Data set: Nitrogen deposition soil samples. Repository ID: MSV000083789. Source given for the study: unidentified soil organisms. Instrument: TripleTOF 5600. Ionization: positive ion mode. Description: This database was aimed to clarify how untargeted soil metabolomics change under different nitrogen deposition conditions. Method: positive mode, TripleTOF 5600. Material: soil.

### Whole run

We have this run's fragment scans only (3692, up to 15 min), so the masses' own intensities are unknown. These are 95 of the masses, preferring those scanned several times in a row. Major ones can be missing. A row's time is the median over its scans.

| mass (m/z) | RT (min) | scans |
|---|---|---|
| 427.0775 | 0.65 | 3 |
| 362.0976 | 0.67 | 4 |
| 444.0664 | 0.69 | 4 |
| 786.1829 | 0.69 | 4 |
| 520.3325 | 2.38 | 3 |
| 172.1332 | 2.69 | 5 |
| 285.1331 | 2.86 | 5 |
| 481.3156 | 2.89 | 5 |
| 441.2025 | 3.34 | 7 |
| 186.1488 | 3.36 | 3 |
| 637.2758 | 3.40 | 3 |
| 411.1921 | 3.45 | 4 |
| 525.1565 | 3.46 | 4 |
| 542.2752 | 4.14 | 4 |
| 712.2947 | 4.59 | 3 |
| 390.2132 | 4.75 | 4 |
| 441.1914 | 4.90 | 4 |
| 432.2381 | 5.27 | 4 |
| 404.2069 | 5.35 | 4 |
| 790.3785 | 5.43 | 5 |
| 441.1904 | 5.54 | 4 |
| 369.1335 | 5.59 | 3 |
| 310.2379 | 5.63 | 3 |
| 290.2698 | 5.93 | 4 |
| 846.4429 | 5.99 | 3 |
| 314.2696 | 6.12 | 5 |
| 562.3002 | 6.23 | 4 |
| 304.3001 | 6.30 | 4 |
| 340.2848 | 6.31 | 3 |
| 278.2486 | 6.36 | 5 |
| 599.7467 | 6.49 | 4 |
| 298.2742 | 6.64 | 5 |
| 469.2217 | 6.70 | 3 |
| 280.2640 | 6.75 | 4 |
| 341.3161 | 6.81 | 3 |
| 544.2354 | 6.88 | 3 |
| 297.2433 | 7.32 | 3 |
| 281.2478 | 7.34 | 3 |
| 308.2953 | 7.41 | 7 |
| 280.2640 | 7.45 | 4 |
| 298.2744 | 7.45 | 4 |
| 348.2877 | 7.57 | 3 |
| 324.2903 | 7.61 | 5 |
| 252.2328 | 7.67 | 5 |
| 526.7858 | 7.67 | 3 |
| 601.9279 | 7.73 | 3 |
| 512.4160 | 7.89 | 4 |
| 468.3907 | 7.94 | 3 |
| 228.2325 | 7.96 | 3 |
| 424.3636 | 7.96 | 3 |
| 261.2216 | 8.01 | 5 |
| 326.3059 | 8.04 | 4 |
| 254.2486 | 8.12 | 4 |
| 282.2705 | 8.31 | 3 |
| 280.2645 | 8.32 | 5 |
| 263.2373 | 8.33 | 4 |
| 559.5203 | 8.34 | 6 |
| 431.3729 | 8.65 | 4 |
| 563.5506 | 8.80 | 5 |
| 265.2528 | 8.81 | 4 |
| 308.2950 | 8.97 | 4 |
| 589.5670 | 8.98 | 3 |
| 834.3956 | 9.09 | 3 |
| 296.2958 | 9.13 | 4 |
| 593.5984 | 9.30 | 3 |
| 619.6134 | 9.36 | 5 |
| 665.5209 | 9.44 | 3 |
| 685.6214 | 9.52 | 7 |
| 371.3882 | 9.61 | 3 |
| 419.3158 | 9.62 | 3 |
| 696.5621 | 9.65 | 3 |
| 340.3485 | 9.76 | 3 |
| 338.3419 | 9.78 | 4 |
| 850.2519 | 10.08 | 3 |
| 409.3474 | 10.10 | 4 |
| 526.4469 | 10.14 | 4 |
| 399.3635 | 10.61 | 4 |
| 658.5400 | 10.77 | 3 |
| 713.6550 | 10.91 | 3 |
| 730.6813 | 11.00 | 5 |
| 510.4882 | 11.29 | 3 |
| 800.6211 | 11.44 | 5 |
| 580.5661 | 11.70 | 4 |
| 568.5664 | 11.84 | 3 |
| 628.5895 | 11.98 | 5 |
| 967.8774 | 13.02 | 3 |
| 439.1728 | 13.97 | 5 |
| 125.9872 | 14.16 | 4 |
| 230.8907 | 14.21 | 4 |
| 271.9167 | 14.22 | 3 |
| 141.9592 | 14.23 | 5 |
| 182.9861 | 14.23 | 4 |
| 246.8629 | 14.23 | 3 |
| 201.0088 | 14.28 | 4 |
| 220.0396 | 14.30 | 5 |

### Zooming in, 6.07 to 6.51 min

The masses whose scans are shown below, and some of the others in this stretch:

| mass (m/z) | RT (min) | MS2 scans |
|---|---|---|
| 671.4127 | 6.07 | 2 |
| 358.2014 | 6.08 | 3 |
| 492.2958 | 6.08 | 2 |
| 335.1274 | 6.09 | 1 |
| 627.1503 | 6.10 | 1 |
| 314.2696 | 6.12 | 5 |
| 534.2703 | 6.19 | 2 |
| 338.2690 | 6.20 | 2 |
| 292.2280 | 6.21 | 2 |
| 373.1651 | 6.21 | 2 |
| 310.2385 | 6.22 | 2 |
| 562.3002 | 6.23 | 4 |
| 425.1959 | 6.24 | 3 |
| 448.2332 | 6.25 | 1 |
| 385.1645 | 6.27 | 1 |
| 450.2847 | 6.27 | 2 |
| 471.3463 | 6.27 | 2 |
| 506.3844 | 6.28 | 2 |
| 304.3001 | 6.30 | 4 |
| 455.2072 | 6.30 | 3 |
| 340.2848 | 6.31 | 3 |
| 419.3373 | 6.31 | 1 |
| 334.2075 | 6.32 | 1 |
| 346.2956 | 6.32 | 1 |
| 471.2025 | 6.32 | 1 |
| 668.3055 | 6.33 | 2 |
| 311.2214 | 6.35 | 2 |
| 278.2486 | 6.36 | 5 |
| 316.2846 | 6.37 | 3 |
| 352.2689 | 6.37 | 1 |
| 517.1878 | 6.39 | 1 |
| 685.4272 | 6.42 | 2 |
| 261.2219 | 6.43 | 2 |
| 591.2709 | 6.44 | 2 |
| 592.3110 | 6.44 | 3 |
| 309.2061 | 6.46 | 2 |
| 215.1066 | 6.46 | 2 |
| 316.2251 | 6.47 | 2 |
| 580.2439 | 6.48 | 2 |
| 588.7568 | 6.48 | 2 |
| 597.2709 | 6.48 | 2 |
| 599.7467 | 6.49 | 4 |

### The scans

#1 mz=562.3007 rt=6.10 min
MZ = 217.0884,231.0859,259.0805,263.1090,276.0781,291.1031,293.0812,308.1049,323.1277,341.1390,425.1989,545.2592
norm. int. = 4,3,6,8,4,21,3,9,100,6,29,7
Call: Tentative composition C30H44NO9+. Some main peaks are unassigned, so the spectrum may be mixed.

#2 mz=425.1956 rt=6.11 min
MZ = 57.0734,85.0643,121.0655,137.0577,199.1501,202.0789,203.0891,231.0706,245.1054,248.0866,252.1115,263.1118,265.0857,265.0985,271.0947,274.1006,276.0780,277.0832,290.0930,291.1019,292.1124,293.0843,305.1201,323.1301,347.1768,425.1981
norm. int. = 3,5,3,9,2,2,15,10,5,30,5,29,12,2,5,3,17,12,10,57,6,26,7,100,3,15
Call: Composition C25H29O6+; not identified further.
Peak formulas, by exact mass:
425.1981: precursor
323.1301: C20H19O4+ (loss of C5H10O2)
305.1201: C20H17O3+ (loss of C5H12O3)
293.0843: C18H13O4+ (loss of C7H16O2)
291.1019: C19H15O3+ (loss of C6H14O3)
265.0857: C17H13O3+ (loss of C8H16O3)
85.0643: C5H9O+

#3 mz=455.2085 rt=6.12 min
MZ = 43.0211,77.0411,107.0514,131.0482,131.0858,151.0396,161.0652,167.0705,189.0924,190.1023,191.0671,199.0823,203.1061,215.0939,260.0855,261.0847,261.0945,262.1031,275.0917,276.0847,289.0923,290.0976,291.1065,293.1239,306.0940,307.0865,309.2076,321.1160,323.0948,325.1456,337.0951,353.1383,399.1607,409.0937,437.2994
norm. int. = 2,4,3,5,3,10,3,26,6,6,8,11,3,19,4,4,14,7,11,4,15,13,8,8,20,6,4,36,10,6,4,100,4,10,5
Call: Tentative composition C26H31O7+.
Peak formulas, by exact mass:
353.1383: C21H21O5+ (loss of C5H10O2)
325.1456: C20H21O4+ (loss of C6H10O3)
323.0948: C19H15O5+ (loss of C7H16O2)
321.1160: C20H17O4+ (loss of C6H14O3)
275.0917: C15H15O5+ (loss of C11H16O2)
215.0939: C10H15O5+
199.0823: C6H15O7+
189.0924: C12H13O2+
167.0705: C9H11O3+
151.0396: C8H7O3+
131.0482: C9H7O+

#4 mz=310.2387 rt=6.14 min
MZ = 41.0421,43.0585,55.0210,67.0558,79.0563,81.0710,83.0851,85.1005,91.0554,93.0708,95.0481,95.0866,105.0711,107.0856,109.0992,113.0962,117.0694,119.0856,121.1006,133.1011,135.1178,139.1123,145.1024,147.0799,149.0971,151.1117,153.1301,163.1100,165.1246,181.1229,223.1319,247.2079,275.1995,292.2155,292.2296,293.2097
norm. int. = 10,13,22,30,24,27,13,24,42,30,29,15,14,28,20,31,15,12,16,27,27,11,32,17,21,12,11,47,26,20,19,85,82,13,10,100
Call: Composition C18H32NO3+; not identified further.
Peak formulas, by exact mass:
293.2097: C18H29O3+ (loss of NH3)
292.2296: C18H30NO2+ (loss of H2O)
275.1995: C18H27O2+ (loss of H2O + NH3)
247.2079: C17H27O+ (loss of CH5NO2)
223.1319: C13H19O3+ (loss of C5H13N)
181.1229: C11H17O2+ (loss of C7H15NO)
151.1117: C10H15O+ (loss of C8H17NO2)
149.0971: C10H13O+ (loss of C8H19NO2)
147.0799: C10H11O+
145.1024: C11H13+
139.1123: C9H15O+ (loss of C9H17NO2)
135.1178: C10H15+ (loss of C8H17NO3)
133.1011: C10H13+ (loss of C8H19NO3)
121.1006: C9H13+ (loss of C9H19NO3)
119.0856: C9H11+ (loss of C9H21NO3)
117.0694: C9H9+
113.0962: C7H13O+ (loss of C11H19NO2)
107.0856: C8H11+
105.0711: C8H9+
95.0866: C7H11+
95.0481: C6H7O+
93.0708: C7H9+
91.0554: C7H7+
85.1005: C6H13+
83.0851: C6H11+
81.0710: C6H9+
67.0558: C5H7+

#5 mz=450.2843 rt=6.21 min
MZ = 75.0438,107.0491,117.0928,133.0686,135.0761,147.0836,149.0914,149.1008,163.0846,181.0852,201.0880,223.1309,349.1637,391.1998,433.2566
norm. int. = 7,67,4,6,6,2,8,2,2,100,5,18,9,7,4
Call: C25H40NO6+; most likely C25H36O6 as [M+NH4]+. No structure assigned. Likely class: Benzene and substituted derivatives.
Peak formulas, by exact mass:
349.1637: C19H25O6+ (loss of C6H15N)
181.0852: C10H13O3+
117.0928: C6H13O2+
107.0491: C7H7O+
75.0438: C3H7O2+
Possible structures for C25H36O6 [M+NH4]+ (probability):
0.20 CC(C)OCC(O)COc1ccc(Cc2ccc(OCC(O)COC(C)C)cc2)cc1 (in silico)
0.80 not listed

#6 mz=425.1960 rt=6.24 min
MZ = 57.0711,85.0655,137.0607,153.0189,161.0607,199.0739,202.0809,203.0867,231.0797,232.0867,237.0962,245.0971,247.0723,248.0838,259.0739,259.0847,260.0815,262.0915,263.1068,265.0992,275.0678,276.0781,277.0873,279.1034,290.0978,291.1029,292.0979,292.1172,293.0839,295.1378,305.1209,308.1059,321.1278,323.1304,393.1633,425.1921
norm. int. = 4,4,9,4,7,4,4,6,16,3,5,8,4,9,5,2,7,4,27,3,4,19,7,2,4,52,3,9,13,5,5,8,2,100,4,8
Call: Composition C25H29O6+; not identified further.
Peak formulas, by exact mass:
323.1304: C20H19O4+ (loss of C5H10O2)
305.1209: C20H17O3+ (loss of C5H12O3)
293.0839: C18H13O4+ (loss of C7H16O2)
291.1029: C19H15O3+ (loss of C6H14O3)
277.0873: C18H13O3+ (loss of C7H16O3)
263.1068: C18H15O2+ (loss of C7H14O4)
245.0971: C18H13O+ (loss of C7H16O5)
231.0797: C17H11O+ (loss of C8H18O5)
203.0867: C16H11+
161.0607: C10H9O2+
137.0607: C8H9O2+

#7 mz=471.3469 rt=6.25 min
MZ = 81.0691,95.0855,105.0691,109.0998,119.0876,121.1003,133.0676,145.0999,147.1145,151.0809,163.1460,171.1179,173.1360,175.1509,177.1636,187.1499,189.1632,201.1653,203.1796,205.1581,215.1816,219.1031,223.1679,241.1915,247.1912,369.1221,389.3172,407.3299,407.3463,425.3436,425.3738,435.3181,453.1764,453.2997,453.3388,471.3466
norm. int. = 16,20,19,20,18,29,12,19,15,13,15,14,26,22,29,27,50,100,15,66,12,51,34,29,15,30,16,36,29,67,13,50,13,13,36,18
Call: Composition C30H47O4+; not identified further.
Peak formulas, by exact mass:
471.3466: precursor
453.3388: C30H45O3+ (loss of H2O)
425.3436: C29H45O2+ (loss of CH2O2)
407.3299: C29H43O+ (loss of CH2O2 + H2O)
247.1912: C13H27O4+
223.1679: C14H23O2+
219.1031: C13H15O3+
215.1816: C16H23+
205.1581: C14H21O+
203.1796: C15H23+
201.1653: C15H21+
189.1632: C14H21+
187.1499: C14H19+
177.1636: C13H21+
171.1179: C13H15+
121.1003: C9H13+
105.0691: C8H9+
95.0855: C7H11+
81.0691: C6H9+

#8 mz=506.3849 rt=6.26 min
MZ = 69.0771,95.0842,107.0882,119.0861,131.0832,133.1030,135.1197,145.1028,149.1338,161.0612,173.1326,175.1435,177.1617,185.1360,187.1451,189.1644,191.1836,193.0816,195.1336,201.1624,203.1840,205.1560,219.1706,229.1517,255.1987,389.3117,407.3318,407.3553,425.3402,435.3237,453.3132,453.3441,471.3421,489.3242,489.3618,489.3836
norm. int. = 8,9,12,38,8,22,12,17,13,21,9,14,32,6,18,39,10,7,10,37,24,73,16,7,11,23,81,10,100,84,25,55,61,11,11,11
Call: Composition C30H52NO5+; not identified further. Likely class: Prenol lipids.
Peak formulas, by exact mass:
489.3618: C30H49O5+ (loss of NH3)
435.3237: C30H43O2+
425.3402: C29H45O2+
407.3553: C26H47O3+ (loss of C4H5NO2)
407.3318: C29H43O+
189.1644: C14H21+
173.1326: C13H17+
161.0612: C10H9O2+
149.1338: C11H17+
145.1028: C11H13+
133.1030: C10H13+
119.0861: C9H11+

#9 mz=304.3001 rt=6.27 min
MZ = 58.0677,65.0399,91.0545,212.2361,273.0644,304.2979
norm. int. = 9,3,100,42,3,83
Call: Benzododecinium, CCCCCCCCCCCC[N+](C)(C)Cc1ccccc1 or a close isomer (C21H38N, [M]+). Likely class: Benzene and substituted derivatives.
Peak formulas, by exact mass:
304.2979: precursor
212.2361: C14H30N+ (loss of C7H8)
91.0545: C7H7+
Possible structures for C21H38N [M]+ (probability):
0.48 Benzododecinium, CCCCCCCCCCCC[N+](C)(C)Cc1ccccc1
0.52 not listed

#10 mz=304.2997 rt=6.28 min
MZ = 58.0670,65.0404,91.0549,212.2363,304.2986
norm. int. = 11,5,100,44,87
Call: Benzododecinium, CCCCCCCCCCCC[N+](C)(C)Cc1ccccc1 or a close isomer (C21H38N, [M]+). Likely class: Benzene and substituted derivatives.
Peak formulas, by exact mass:
304.2986: precursor
212.2363: C14H30N+ (loss of C7H8)
91.0549: C7H7+
Possible structures for C21H38N [M]+ (probability):
0.48 Benzododecinium, CCCCCCCCCCCC[N+](C)(C)Cc1ccccc1
0.52 not listed

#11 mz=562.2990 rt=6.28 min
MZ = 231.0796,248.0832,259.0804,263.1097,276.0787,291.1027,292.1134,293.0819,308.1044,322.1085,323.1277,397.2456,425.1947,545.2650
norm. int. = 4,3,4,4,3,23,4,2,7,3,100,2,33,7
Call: Tentative composition C30H44NO9+. Some main peaks are unassigned, so the spectrum may be mixed.

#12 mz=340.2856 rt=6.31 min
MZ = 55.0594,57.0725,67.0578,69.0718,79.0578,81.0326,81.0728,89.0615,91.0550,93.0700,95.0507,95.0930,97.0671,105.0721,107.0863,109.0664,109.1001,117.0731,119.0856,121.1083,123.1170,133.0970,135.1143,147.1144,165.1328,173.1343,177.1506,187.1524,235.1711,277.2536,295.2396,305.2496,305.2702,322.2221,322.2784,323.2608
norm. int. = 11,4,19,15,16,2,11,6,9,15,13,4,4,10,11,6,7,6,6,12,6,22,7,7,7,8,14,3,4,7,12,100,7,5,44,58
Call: C20H38NO3+; most likely C20H34O3 as [M+NH4]+. No structure assigned. This scan alone may not settle the call.
Peak formulas, by exact mass:
323.2608: C20H35O3+ (loss of NH3)
305.2496: C20H33O2+ (loss of H2O + NH3)
277.2536: C19H33O+ (loss of CH5NO2)
177.1506: C9H21O3+ (loss of C11H17N)
173.1343: C13H17+
123.1170: C9H15+
119.0856: C9H11+
109.1001: C8H13+
109.0664: C7H9O+
107.0863: C8H11+
95.0507: C6H7O+
93.0700: C7H9+
91.0550: C7H7+
Possible structures for C20H34O3 [M+NH4]+ (probability):
0.09 9-(5-heptylfuran-2-yl)nonanoic acid, CCCCCCCc1ccc(CCCCCCCCC(=O)O)o1
0.06 9-(5-hexyl-3-methylfuran-2-yl)nonanoic acid, CCCCCCc1cc(C)c(CCCCCCCCC(=O)O)o1
0.85 not listed

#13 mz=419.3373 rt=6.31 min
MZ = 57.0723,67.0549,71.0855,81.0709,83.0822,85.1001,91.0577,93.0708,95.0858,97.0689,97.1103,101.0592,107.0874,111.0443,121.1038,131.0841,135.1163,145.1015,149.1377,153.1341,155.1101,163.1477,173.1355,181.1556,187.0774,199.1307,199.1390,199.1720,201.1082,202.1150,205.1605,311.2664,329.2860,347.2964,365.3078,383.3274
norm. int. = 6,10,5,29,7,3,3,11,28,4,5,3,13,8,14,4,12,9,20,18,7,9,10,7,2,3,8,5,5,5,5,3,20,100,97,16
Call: C23H47O6+; most likely C23H46O6 as [M+H]+. No structure assigned. Likely class: Fatty Acyls.
Peak formulas, by exact mass:
365.3078: C23H41O3+ (loss of 3 H2O)
347.2964: C23H39O2+
329.2860: C23H37O+
205.1605: C14H21O+
163.1477: C12H19+
145.1015: C11H13+
135.1163: C10H15+
111.0443: C6H7O2+
107.0874: C8H11+
95.0858: C7H11+
93.0708: C7H9+
81.0709: C6H9+
71.0855: C5H11+
67.0549: C5H7+
Possible structures for C23H46O6 [M+H]+ (probability):
0.11 9,10,12,13-tetrahydroxytricosanoic acid, CCCCCCCCCCC(O)C(O)CC(O)C(O)CCCCCCCC(=O)O
0.07 CCCCCCCC(O)C(O)CCC(O)C(O)CCCCCCCCCC(=O)O (in silico)
0.82 not listed

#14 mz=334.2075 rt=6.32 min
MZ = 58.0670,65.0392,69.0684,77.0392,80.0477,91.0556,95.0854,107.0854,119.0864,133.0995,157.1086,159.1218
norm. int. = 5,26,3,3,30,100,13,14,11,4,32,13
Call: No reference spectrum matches. Formula: undetermined. Small ions: 119.0864 C9H11+, 65.0392 C5H5+.

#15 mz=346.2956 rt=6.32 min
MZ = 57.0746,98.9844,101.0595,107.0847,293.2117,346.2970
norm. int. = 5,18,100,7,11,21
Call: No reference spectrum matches. Ranked ion formulas (unconfirmed): C19H40NO4+, score 0.56. Under C19H40NO4+: fragments: 107.0847 C8H11+, 101.0595 C5H9O2+.

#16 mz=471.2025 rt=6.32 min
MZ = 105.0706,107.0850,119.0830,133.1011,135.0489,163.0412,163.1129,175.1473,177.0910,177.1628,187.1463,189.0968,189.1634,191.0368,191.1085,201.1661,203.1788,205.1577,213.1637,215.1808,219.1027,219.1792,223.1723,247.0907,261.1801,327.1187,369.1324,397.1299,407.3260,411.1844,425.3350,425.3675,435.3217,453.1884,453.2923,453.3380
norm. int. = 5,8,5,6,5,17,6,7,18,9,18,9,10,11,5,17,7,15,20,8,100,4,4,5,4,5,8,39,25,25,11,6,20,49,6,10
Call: C26H31O8+; most likely C26H30O8 as [M+H]+. No structure assigned. Likely class: Isoflavonoids.
Peak formulas, by exact mass:
453.1884: C26H29O7+ (loss of H2O)
411.1844: C24H27O6+ (loss of C2H4O2)
397.1299: C22H21O7+ (loss of C4H10O)
369.1324: C21H21O6+ (loss of C5H10O2)
219.1027: C13H15O3+
215.1808: C16H23+
213.1637: C16H21+
205.1577: C14H21O+
203.1788: C15H23+
201.1661: C15H21+
191.1085: C12H15O2+
189.1634: C14H21+
177.1628: C13H21+
177.0910: C11H13O2+
175.1473: C13H19+
163.1129: C11H15O+
133.1011: C10H13+
107.0850: C8H11+
105.0706: C8H9+

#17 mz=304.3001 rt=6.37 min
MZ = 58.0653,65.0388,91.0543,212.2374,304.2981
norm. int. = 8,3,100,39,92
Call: Benzododecinium, CCCCCCCCCCCC[N+](C)(C)Cc1ccccc1 or a close isomer (C21H38N, [M]+). Likely class: Benzene and substituted derivatives.
Peak formulas, by exact mass:
304.2981: precursor
212.2374: C14H30N+ (loss of C7H8)
91.0543: C7H7+
58.0653: C3H8N+
Possible structures for C21H38N [M]+ (probability):
0.48 Benzododecinium, CCCCCCCCCCCC[N+](C)(C)Cc1ccccc1
0.52 not listed

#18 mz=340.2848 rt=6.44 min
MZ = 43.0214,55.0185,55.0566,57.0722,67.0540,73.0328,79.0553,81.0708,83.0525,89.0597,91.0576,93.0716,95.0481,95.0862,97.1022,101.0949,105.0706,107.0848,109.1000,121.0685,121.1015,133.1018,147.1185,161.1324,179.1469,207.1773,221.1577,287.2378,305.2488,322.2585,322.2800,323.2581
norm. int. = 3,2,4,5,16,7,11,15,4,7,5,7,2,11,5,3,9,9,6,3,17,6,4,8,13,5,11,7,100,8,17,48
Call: C20H38NO3+; most likely C20H34O3 as [M+NH4]+. No structure assigned.
Peak formulas, by exact mass:
323.2581: C20H35O3+ (loss of NH3)
305.2488: C20H33O2+ (loss of H2O + NH3)
287.2378: C20H31O+ (loss of 2 H2O + NH3)
161.1324: C12H17+
133.1018: C10H13+
121.1015: C9H13+
109.1000: C8H13+
107.0848: C8H11+
105.0706: C8H9+
97.1022: C7H13+
95.0862: C7H11+
93.0716: C7H9+
81.0708: C6H9+
79.0553: C6H7+
67.0540: C5H7+
Possible structures for C20H34O3 [M+NH4]+ (probability):
0.10 9-(5-heptylfuran-2-yl)nonanoic acid, CCCCCCCc1ccc(CCCCCCCCC(=O)O)o1
0.06 9-(5-hexyl-3-methylfuran-2-yl)nonanoic acid, CCCCCCc1cc(C)c(CCCCCCCCC(=O)O)o1
0.84 not listed

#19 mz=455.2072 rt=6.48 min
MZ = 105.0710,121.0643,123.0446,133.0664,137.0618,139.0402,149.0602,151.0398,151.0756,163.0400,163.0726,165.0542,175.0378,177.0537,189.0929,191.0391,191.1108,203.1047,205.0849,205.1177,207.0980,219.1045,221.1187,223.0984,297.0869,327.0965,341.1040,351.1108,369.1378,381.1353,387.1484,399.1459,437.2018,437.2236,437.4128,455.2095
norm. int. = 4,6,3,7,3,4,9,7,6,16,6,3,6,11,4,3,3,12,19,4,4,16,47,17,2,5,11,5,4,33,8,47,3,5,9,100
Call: C26H31O7+; most likely C26H30O7 as [M+H]+. No structure assigned.
Peak formulas, by exact mass:
455.2095: precursor
399.1459: C22H23O7+ (loss of C4H8)
387.1484: C21H23O7+ (loss of C5H8)
381.1353: C22H21O6+ (loss of C4H10O)
369.1378: C21H21O6+ (loss of C5H10O)
341.1040: C19H17O6+ (loss of C7H14O)
223.0984: C12H15O4+
221.1187: C13H17O3+
205.0849: C12H13O3+
189.0929: C12H13O2+
177.0537: C10H9O3+
165.0542: C9H9O3+
163.0400: C9H7O3+
151.0756: C9H11O2+
151.0398: C8H7O3+
149.0602: C9H9O2+
139.0402: C7H7O3+
133.0664: C9H9O+
123.0446: C7H7O2+
121.0643: C8H9O+
105.0710: C8H9+

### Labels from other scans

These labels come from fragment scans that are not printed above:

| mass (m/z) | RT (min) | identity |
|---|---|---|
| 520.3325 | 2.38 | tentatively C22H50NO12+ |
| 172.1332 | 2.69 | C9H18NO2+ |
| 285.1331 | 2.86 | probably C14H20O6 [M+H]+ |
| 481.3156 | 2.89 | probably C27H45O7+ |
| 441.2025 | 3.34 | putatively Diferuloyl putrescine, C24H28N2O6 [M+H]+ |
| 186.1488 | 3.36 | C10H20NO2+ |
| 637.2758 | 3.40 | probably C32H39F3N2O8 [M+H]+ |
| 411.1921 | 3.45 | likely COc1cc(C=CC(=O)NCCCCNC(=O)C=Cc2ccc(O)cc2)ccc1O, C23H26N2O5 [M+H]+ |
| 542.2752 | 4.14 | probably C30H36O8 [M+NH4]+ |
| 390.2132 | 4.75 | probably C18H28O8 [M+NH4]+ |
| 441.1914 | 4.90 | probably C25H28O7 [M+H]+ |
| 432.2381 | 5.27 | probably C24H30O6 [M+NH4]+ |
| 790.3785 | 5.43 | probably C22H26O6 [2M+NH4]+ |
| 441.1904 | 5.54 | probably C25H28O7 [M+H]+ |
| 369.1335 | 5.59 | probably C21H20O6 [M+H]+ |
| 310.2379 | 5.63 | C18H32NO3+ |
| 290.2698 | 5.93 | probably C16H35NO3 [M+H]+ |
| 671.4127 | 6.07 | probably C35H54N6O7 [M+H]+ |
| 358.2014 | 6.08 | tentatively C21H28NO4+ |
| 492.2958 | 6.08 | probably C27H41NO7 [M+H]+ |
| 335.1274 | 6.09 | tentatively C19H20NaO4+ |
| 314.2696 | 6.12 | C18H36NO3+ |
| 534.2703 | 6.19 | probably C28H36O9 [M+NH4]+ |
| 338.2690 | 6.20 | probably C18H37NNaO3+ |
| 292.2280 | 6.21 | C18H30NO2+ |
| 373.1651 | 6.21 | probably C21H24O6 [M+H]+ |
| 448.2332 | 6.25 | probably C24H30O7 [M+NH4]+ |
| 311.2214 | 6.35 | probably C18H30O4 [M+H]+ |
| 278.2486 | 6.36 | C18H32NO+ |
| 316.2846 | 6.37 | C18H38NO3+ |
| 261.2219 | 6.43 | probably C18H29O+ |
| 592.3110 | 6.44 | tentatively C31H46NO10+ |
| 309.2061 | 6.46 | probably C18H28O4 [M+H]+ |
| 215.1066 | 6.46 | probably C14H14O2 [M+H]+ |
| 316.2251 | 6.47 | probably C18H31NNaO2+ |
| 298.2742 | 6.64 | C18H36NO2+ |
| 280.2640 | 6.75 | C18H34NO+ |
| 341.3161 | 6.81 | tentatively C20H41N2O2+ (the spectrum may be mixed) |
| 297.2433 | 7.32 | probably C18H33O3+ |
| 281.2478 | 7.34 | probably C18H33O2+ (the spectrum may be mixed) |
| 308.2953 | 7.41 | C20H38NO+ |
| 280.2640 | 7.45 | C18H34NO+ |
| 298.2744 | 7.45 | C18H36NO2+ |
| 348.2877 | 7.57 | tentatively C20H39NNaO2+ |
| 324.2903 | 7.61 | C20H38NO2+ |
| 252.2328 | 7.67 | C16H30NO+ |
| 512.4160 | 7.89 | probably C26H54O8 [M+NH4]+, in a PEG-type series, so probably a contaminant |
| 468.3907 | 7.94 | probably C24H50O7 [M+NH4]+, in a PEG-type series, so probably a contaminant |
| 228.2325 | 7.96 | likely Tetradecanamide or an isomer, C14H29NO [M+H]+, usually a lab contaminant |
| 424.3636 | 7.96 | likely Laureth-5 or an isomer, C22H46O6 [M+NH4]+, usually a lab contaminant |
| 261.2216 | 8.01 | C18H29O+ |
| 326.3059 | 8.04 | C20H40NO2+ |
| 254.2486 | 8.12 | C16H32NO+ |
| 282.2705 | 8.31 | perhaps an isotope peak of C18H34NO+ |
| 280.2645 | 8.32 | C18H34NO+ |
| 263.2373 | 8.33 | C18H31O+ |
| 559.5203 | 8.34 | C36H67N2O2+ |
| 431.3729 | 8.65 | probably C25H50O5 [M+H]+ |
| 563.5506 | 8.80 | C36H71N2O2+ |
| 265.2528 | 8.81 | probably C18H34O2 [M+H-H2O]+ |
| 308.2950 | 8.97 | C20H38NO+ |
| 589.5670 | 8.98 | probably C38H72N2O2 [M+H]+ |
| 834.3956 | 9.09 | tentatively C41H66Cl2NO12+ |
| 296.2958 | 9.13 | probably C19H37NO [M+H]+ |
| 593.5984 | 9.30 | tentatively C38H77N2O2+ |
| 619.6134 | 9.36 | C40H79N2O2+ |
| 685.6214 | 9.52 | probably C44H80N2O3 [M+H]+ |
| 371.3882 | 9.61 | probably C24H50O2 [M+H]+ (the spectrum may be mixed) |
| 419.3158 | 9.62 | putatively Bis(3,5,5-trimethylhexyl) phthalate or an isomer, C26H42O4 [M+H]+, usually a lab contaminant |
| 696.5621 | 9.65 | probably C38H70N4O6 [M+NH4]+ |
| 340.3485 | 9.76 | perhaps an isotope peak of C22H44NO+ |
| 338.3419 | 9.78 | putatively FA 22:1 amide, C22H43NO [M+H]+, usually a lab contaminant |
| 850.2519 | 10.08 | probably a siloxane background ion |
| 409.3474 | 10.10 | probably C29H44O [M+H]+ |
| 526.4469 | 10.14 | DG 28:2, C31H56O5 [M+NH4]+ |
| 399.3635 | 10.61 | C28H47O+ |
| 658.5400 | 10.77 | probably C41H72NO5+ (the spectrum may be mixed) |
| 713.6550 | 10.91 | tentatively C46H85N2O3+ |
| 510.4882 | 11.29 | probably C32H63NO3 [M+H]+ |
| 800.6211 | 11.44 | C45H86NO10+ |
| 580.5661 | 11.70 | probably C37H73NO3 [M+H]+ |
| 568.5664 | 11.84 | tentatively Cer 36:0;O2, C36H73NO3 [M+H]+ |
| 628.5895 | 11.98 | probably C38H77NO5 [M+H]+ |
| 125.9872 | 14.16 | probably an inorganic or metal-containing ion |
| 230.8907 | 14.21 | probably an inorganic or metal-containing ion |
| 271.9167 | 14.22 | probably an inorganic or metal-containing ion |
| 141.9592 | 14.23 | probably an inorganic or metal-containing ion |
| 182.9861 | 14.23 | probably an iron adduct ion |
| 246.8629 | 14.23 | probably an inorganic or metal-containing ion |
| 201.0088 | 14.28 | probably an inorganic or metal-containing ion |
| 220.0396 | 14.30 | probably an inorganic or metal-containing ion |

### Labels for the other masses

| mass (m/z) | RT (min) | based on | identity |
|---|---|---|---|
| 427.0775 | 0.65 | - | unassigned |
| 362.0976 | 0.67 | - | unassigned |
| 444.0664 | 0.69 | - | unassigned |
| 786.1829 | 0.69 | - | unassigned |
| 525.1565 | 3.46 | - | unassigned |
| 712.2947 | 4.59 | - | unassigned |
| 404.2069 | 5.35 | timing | probably [M+NH4]+ of the molecule that gives 790.3785 (C22H26O6) |
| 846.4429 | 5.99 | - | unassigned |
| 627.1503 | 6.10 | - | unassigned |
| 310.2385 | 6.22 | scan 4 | C18H32NO3+ |
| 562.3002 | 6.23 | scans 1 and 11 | tentatively C30H44NO9+ (the spectrum may be mixed) |
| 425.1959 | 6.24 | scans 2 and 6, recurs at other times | C25H29O6+ (perhaps background, or a peak's tail) |
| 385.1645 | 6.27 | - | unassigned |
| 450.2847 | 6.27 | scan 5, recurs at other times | probably C25H36O6 [M+NH4]+ (perhaps background, or a peak's tail) |
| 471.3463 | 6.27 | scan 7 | C30H47O4+ |
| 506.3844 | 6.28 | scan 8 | C30H52NO5+ |
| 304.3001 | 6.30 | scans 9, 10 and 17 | Benzododecinium or an isomer, C21H38N [M]+, usually a lab contaminant |
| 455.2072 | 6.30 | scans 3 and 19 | probably C26H30O7 [M+H]+ |
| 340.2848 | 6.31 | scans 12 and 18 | probably C20H34O3 [M+NH4]+ |
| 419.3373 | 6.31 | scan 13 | probably C23H46O6 [M+H]+ |
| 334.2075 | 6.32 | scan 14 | unassigned |
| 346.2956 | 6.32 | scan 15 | unassigned |
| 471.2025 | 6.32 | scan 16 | probably C26H30O8 [M+H]+ |
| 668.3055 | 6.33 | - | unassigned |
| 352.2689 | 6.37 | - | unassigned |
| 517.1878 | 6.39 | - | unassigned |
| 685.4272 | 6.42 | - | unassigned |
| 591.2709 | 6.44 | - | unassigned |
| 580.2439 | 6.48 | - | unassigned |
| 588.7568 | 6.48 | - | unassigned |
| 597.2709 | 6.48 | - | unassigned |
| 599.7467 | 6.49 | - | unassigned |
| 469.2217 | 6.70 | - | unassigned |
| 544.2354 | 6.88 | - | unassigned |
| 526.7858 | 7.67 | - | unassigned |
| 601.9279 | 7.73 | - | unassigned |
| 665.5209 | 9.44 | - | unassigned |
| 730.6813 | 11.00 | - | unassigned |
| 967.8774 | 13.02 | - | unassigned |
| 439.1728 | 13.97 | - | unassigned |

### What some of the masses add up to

- At 5.43 min, 2 masses probably come from one molecule, C22H26O6: 790.3785 [2M+NH4]+ and 404.2069 [M+NH4]+.